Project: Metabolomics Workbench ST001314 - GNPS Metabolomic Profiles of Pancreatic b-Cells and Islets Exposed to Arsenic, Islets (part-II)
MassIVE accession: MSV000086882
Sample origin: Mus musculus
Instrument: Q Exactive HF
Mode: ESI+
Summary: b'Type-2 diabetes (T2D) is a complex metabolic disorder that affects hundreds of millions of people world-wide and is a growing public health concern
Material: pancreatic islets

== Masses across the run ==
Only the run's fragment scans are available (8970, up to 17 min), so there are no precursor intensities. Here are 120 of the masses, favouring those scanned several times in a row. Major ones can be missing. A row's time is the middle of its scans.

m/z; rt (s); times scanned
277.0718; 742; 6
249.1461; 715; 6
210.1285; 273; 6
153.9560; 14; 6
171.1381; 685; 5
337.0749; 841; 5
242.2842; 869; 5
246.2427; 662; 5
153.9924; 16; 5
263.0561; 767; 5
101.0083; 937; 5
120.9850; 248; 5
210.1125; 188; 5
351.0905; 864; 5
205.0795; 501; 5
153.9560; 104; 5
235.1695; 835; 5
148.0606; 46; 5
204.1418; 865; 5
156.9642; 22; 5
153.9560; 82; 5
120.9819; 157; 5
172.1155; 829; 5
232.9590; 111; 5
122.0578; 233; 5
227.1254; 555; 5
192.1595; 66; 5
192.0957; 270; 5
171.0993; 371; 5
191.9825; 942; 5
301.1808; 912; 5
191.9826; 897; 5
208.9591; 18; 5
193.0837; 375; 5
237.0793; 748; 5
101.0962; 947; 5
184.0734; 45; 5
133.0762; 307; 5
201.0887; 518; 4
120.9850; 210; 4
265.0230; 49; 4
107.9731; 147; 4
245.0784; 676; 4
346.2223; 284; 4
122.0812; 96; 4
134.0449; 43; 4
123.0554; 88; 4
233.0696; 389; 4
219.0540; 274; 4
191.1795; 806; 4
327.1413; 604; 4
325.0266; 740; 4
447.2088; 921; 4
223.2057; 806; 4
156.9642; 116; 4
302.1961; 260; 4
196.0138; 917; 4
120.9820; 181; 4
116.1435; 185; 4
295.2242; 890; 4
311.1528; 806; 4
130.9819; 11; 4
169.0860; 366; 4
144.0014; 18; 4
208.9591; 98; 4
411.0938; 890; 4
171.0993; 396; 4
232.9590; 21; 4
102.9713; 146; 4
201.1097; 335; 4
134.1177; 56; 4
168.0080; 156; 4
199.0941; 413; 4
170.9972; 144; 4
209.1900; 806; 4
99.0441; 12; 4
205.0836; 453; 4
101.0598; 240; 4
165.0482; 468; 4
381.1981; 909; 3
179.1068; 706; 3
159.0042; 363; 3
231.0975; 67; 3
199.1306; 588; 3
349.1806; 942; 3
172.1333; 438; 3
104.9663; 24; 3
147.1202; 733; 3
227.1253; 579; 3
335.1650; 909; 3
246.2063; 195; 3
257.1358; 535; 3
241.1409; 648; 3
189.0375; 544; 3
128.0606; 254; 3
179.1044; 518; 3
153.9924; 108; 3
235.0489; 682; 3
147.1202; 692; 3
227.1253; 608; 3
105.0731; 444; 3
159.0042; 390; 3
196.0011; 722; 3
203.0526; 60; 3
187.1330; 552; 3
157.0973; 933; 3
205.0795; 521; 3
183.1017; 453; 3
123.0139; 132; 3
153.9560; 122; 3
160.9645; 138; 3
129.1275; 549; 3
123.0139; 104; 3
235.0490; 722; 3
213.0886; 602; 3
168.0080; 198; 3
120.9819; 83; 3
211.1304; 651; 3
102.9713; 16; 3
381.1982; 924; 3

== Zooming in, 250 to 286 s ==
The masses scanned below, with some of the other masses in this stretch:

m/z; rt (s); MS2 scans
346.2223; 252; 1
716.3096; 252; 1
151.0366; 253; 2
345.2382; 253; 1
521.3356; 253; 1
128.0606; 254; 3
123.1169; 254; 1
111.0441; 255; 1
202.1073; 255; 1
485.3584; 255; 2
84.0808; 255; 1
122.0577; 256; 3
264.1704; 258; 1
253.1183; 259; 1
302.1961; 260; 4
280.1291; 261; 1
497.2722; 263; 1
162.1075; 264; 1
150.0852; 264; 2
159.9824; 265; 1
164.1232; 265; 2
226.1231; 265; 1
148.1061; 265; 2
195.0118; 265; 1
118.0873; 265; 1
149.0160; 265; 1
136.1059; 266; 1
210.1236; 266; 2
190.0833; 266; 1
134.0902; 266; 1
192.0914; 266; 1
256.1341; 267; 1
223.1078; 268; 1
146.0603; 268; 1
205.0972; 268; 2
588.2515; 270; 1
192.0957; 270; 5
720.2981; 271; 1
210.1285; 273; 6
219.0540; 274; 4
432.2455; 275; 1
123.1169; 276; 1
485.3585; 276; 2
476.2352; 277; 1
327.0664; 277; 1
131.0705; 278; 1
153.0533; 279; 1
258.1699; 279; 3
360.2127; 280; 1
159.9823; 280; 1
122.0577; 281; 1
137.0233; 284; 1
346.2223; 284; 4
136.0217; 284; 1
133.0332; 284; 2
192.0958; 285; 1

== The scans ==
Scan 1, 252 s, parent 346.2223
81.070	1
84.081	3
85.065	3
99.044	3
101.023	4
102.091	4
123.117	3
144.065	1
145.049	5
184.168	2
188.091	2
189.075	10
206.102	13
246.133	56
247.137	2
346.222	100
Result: C17H32NO6+; most likely C17H31NO6 as [M+H]+. No structure assigned. Estimated probability 0.98.
Fragment ions: 84.081 C5H10N+; 85.065 C5H9O+; 99.044 C5H7O2+; 101.023 C4H5O3+; 102.091 C5H12NO+; 123.117 C9H15+; 145.049 C6H9O4+; 189.075 C8H13O5+; 206.102 C8H16NO5+; 246.133 C11H20NO5+; 346.222 C17H32NO6+ (precursor)
Chance of each structure for C17H31NO6 [M+H]+: CC1(C)CC(O)CC(C)(C)N1CCOC(=O)CCC(=O)OCCO (in silico): 16%; COC(=O)CC(OCCN1C(C)(C)CC(O)CC1(C)C)C(=O)OC: 5%; something else: 79%

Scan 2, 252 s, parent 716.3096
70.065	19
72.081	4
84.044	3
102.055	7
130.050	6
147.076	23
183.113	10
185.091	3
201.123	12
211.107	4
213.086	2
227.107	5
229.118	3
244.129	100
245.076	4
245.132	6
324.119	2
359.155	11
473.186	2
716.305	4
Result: Ion formula C29H46N7O14+; adduct and structure open. Estimated probability 0.99. Likely class: Polypeptides.
Fragment ions: 70.065 C4H8N+; 102.055 C4H8NO2+; 130.050 C5H8NO3+; 147.076 C5H11N2O3+; 183.113 C9H15N2O2+; 201.123 C9H17N2O3+; 211.107 C10H15N2O3+; 227.107 C15H15O2+; 244.129 C10H18N3O4+; 716.305 C29H46N7O14+ (precursor)

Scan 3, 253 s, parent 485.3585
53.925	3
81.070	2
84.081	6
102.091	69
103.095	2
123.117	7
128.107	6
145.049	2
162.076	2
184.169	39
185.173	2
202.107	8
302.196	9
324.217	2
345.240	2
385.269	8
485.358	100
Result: C26H49N2O6+; most likely C26H48N2O6 as [M+H]+. No structure assigned. Estimated probability 0.97. Likely class: Piperidines.
Fragment ions: 84.081 C5H10N+; 102.091 C5H12NO+; 123.117 C9H15+; 128.107 C7H14NO+; 184.169 C11H22NO+; 202.107 C9H16NO4+; 302.196 C15H28NO5+; 385.269 C20H37N2O5+; 485.358 C26H49N2O6+ (precursor)
Chance of each structure for C26H48N2O6 [M+H]+: CC1(C)CC(OC(=O)CCC(=O)OC2CC(C)(C)N(CCO)C(C)(C)C2)CC(C)(C)N1CCO: 49%; CCON1C(C)(C)CC(OC(=O)CCC(=O)OC2CC(C)(C)N(OCC)C(C)(C)C2)CC1(C)C: 5%; something else: 46%

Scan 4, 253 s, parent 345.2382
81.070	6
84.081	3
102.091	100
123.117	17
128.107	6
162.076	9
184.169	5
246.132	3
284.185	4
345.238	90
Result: C17H33N2O5+; most likely C17H32N2O5 as [M+H]+. No structure assigned. Estimated probability 0.78.
Fragment ions: 81.070 C6H9+; 102.091 C5H12NO+; 123.117 C9H15+; 128.107 C7H14NO+; 162.076 C6H12NO4+; 184.169 C11H22NO+; 345.238 C17H33N2O5+ (precursor)
Chance of each structure for C17H32N2O5 [M+H]+: CC1(C)CC(OC(=O)CCC(=O)OCCN)CC(C)(C)N1CCO (in silico): 15%; something else: 85%

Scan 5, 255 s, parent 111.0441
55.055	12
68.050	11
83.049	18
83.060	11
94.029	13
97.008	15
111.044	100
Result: Ion formula C6H7O2+; adduct and structure open. Possibly formed in the source.

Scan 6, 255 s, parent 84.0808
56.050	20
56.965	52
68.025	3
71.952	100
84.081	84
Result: Ion formula C5H10N+; adduct and structure open.

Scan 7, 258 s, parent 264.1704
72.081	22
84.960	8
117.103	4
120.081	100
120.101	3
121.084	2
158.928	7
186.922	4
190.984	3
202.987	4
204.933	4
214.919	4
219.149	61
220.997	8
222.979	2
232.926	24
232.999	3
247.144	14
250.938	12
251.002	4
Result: C14H22N3O2+; most likely C14H21N3O2 as [M+H]+. No structure assigned. Estimated probability 0.98. Likely class: Carboxylic acids and derivatives.
Fragment ions: 72.081 C4H10N+; 120.081 C8H10N+; 219.149 C13H19N2O+ (loss of CH3NO); 247.144 C14H19N2O2+ (loss of NH3)
Chance of each structure for C14H21N3O2 [M+H]+: 2-[(2-amino-3-phenylpropanoyl)amino]-3-methylbutanamide, CC(C)C(NC(=O)C(N)Cc1ccccc1)C(N)=O (in silico): 16%; something else: 84%

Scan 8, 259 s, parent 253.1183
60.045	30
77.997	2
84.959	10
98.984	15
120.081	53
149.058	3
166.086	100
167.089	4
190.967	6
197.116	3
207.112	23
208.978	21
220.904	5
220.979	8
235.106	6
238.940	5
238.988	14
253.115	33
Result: Ser-phe, NC(CO)C(=O)NC(Cc1ccccc1)C(=O)O or a close isomer (C12H16N2O4, [M+H]+). Estimated probability 0.96. Likely class: Carboxylic acids and derivatives.
Fragment ions: 60.045 C2H6NO+; 120.081 C8H10N+; 166.086 C9H12NO2+ (loss of C3H5NO2); 207.112 C11H15N2O2+ (loss of CH2O2)

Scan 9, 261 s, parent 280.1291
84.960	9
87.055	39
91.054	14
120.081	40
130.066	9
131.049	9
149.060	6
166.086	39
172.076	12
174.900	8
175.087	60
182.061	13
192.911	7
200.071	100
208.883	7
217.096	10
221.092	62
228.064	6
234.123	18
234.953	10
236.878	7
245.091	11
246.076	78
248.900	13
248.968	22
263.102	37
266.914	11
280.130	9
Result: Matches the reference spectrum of asparaginyl-phenylalanine. Formula C13H17N3O4, ion [M+H]+, structure NC(=O)CC(N)C(=O)NC(Cc1ccccc1)C(=O)O. Regioisomers cannot be ruled out by MS2. Compound class: Organic acids and derivatives / Carboxylic acids and derivatives.
Fragment ions: 87.055 C3H7N2O+; 91.054 C7H7+ benzyl/tropylium; 120.081 C8H10N+ phenylalanine immonium; 130.066 C9H8N+; 131.049 C9H7O+; 149.060 C9H9O2+ from *C(Cc1ccccc1)C(=O)O; 166.086 C9H12NO2+ from *NC(Cc1ccccc1)C(=O)O; 172.076 C11H10NO+; 175.087 C10H11N2O+; 182.061 C12H8NO+; 200.071 C12H10NO2+; 221.092 C11H13N2O3+ from *C(N)C(=O)NC(Cc1ccccc1)C(=O)O; 234.123 C12H16N3O2+ (loss of CH2O2); 245.091 C13H13N2O3+ (loss of H2O + NH3); 263.102 C13H15N2O4+ (loss of NH3); 280.130 C13H18N3O4+ (precursor)

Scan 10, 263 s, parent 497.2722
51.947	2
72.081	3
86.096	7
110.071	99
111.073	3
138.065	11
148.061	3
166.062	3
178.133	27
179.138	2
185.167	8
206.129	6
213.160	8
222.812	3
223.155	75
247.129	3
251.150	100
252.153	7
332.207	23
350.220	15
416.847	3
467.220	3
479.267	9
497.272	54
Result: C22H37N6O7+; most likely C22H36N6O7 as [M+H]+. No structure assigned. Estimated probability 0.99. Likely class: Polypeptides.
Fragment ions: 86.096 C5H12N+; 110.071 C5H8N3+; 138.065 C6H8N3O+; 178.133 C10H16N3+; 206.129 C11H16N3O+; 213.160 C11H21N2O2+; 251.150 C12H19N4O2+; 332.207 C16H30NO6+; 350.220 C19H30N2O4+•; 497.272 C22H37N6O7+ (precursor)

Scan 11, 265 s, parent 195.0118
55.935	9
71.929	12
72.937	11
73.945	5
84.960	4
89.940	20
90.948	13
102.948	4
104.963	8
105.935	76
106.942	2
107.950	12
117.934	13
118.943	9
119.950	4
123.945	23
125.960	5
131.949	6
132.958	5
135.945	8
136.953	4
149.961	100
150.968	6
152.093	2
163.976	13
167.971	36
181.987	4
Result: Reads as inorganic or metal-containing ion. Estimated probability 0.80.

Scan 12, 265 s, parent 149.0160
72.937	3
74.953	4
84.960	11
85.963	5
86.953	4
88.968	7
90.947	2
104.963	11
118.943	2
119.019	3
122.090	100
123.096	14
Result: Reads as inorganic or metal-containing ion. Estimated probability 0.80.

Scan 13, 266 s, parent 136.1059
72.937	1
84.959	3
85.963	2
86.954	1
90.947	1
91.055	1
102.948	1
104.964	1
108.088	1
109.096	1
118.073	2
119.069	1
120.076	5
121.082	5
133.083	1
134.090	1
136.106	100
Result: Neutral losses: HCN to 109.096.

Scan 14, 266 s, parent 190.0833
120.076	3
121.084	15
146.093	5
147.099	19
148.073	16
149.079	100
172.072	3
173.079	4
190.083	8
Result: Neutral losses: C2H2O to 148.073.

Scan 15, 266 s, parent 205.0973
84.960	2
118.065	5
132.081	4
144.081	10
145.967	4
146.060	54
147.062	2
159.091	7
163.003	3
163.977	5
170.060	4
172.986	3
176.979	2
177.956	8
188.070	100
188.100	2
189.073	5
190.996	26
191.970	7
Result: [M+H]+ of C11H12N2O2, probably Tryptophan, NC(Cc1c[nH]c2ccccc12)C(=O)O. Estimated probability 0.81. Likely class: Indoles and derivatives.
Fragment ions: 118.065 C8H8N+ from *c1c[nH]c2ccccc12; 132.081 C9H10N+ from *Cc1c[nH]c2ccccc12; 144.081 C10H10N+ (loss of CH3NO2); 146.060 C9H8NO+ (loss of C2H5NO); 159.091 C10H11N2+ tryptophan immonium; 188.070 C11H10NO2+ (loss of NH3)
Chance of each structure for C11H12N2O2 [M+H]+: Tryptophan, NC(Cc1c[nH]c2ccccc12)C(=O)O: 81%; something else: 19%

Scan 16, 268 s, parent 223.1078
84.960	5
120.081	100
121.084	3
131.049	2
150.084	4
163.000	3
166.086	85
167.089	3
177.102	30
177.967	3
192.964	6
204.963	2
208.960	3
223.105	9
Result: Level 2: Glycyl-L-phenylalanine | C11H14N2O3 | [M+H]+ | c1cccc(CC(NC(=O)CN)C(=O)O)c1. Class: Carboxylic acids and derivatives.
Fragment ions: 120.081 C8H10N+ phenylalanine immonium; 131.049 C9H7O+ (loss of C2H8N2O2); 166.086 C9H12NO2+ from *NC(Cc1ccccc1)C(=O)O; 177.102 C10H13N2O+ (loss of CH2O2); 223.105 C11H15N2O3+ (precursor)

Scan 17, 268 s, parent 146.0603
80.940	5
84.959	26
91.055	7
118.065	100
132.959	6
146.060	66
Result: Ion formula C9H8NO+; adduct and structure open. Estimated probability 0.99.
Fragment ions: 91.055 C7H7+ (loss of C2HNO); 118.065 C8H8N+ (loss of CO); 146.060 C9H8NO+ (precursor)

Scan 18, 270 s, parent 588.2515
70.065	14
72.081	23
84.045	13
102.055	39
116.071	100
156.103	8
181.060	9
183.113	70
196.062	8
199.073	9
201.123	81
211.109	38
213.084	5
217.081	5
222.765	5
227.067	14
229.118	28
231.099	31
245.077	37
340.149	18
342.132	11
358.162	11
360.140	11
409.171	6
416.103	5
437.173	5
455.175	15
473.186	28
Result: C24H38N5O12+; most likely C24H37N5O12 as [M+H]+. No structure assigned. Estimated probability 1.00. Likely class: Polypeptides.
Fragment ions: 70.065 C4H8N+; 72.081 C4H10N+; 84.045 C4H6NO+; 102.055 C4H8NO2+; 116.071 C5H10NO2+; 181.060 C8H9N2O3+; 183.113 C9H15N2O2+; 196.062 C10H6N5+; 201.123 C9H17N2O3+; 217.081 C8H13N2O5+; 227.067 C9H11N2O5+; 229.118 C10H17N2O4+; 245.077 C9H13N2O6+; 340.149 C15H22N3O6+; 358.162 C15H24N3O7+; 360.140 C14H22N3O8+; 455.175 C16H29N3O12+•; 473.186 C19H29N4O10+
Chance of each structure for C24H37N5O12 [M+H]+: CC(C)C(NC(=O)C(N)CCC(=O)O)C(=O)NC(CCC(=O)O)C(=O)NC(CC(=O)O)C(=O)N1CCCC1C(=O)O (in silico): 21%; something else: 79%

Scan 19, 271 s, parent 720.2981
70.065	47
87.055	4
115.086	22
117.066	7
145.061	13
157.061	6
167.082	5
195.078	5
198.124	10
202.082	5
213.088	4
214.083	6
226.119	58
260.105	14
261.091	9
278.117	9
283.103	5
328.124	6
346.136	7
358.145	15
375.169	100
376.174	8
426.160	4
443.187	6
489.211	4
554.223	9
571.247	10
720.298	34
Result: C27H46N9O12S+; most likely C27H45N9O12S as [M+H]+. No structure assigned. Estimated probability 0.94. Likely class: Polypeptides.
Fragment ions: 70.065 C4H8N+; 87.055 C3H7N2O+; 115.086 C5H11N2O+; 117.066 C4H9N2O2+; 145.061 C5H9N2O3+; 157.061 C6H9N2O3+; 202.082 C7H12N3O4+; 571.247 C22H35N8O10+; 720.298 C27H46N9O12S+ (precursor)

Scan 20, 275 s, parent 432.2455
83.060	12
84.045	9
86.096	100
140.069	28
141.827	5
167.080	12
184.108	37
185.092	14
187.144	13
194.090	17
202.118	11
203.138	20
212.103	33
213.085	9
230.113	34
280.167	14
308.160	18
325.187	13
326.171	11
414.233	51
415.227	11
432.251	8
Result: C18H34N5O7+; most likely C18H33N5O7 as [M+H]+. No structure assigned. Estimated probability 0.99.
Fragment ions: 83.060 C4H7N2+; 84.045 C4H6NO+; 86.096 C5H12N+; 140.069 C5H8N4O+•; 167.080 C6H9N5O+•; 184.108 C8H14N3O2+; 185.092 C8H13N2O3+; 187.144 C9H19N2O2+; 202.118 C8H16N3O3+; 212.103 C9H14N3O3+; 230.113 C9H16N3O4+; 308.160 C15H22N3O4+; 325.187 C15H25N4O4+; 326.171 C15H24N3O5+; 414.233 C18H32N5O6+ (loss of H2O)
Chance of each structure for C18H33N5O7 [M+H]+: CC(C)CC(NC(=O)C(NC(=O)C(N)CCC(N)=O)C(C)O)C(=O)NC(C)C(=O)O (in silico): 13%; something else: 87%

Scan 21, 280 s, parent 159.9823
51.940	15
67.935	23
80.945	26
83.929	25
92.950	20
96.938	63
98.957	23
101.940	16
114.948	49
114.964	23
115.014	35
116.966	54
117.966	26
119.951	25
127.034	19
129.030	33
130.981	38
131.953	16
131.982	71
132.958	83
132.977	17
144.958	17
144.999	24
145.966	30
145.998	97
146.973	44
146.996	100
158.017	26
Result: Reads as inorganic or metal-containing ion. Estimated probability 0.80.

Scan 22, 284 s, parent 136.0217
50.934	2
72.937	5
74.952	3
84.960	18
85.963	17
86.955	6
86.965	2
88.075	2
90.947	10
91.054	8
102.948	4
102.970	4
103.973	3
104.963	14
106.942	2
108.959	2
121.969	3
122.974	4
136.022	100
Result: Reads as inorganic or metal-containing ion. Estimated probability 0.80.

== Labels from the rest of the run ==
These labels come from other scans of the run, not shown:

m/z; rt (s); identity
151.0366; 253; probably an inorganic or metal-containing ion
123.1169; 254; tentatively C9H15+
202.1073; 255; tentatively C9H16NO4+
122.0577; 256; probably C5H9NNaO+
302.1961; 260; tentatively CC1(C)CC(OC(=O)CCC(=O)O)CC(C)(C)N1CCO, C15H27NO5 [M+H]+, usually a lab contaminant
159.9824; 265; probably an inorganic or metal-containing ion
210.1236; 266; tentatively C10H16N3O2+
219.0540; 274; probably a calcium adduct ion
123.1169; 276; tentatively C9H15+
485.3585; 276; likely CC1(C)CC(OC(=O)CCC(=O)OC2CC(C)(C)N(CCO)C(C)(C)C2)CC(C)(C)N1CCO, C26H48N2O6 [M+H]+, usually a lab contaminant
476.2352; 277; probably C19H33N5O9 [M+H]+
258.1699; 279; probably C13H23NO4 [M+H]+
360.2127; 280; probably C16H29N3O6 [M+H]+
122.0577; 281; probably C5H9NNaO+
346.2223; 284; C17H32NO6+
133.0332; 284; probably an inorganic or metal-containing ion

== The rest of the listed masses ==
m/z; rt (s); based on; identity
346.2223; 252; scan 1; probably C17H31NO6 [M+H]+
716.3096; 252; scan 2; C29H46N7O14+
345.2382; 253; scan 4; probably C17H32N2O5 [M+H]+
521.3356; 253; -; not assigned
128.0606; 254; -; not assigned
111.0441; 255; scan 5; probably C6H7O2+
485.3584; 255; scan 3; probably C26H48N2O6 [M+H]+
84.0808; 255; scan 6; probably C5H10N+
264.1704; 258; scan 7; probably C14H21N3O2 [M+H]+
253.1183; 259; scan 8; Ser-phe or an isomer, C12H16N2O4 [M+H]+
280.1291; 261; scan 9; putatively asparaginyl-phenylalanine, C13H17N3O4 [M+H]+
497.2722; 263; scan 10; probably C22H36N6O7 [M+H]+
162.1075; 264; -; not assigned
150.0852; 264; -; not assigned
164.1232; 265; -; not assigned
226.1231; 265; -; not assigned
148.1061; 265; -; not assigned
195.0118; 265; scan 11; probably an inorganic or metal-containing ion
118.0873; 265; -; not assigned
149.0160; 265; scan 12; probably an inorganic or metal-containing ion
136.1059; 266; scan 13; not assigned
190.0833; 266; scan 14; not assigned
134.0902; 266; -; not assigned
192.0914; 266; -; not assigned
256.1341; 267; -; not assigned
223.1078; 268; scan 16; putatively Glycyl-L-phenylalanine, C11H14N2O3 [M+H]+
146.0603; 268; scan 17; C9H8NO+
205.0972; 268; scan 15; likely Tryptophan, C11H12N2O2 [M+H]+
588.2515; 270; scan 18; probably C24H37N5O12 [M+H]+
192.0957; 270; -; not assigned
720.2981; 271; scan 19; probably C27H45N9O12S [M+H]+
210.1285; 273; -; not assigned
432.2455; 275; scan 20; probably C18H33N5O7 [M+H]+
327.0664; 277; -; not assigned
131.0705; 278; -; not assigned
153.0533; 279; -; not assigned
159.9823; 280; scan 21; probably an inorganic or metal-containing ion
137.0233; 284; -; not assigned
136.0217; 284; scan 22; probably an inorganic or metal-containing ion
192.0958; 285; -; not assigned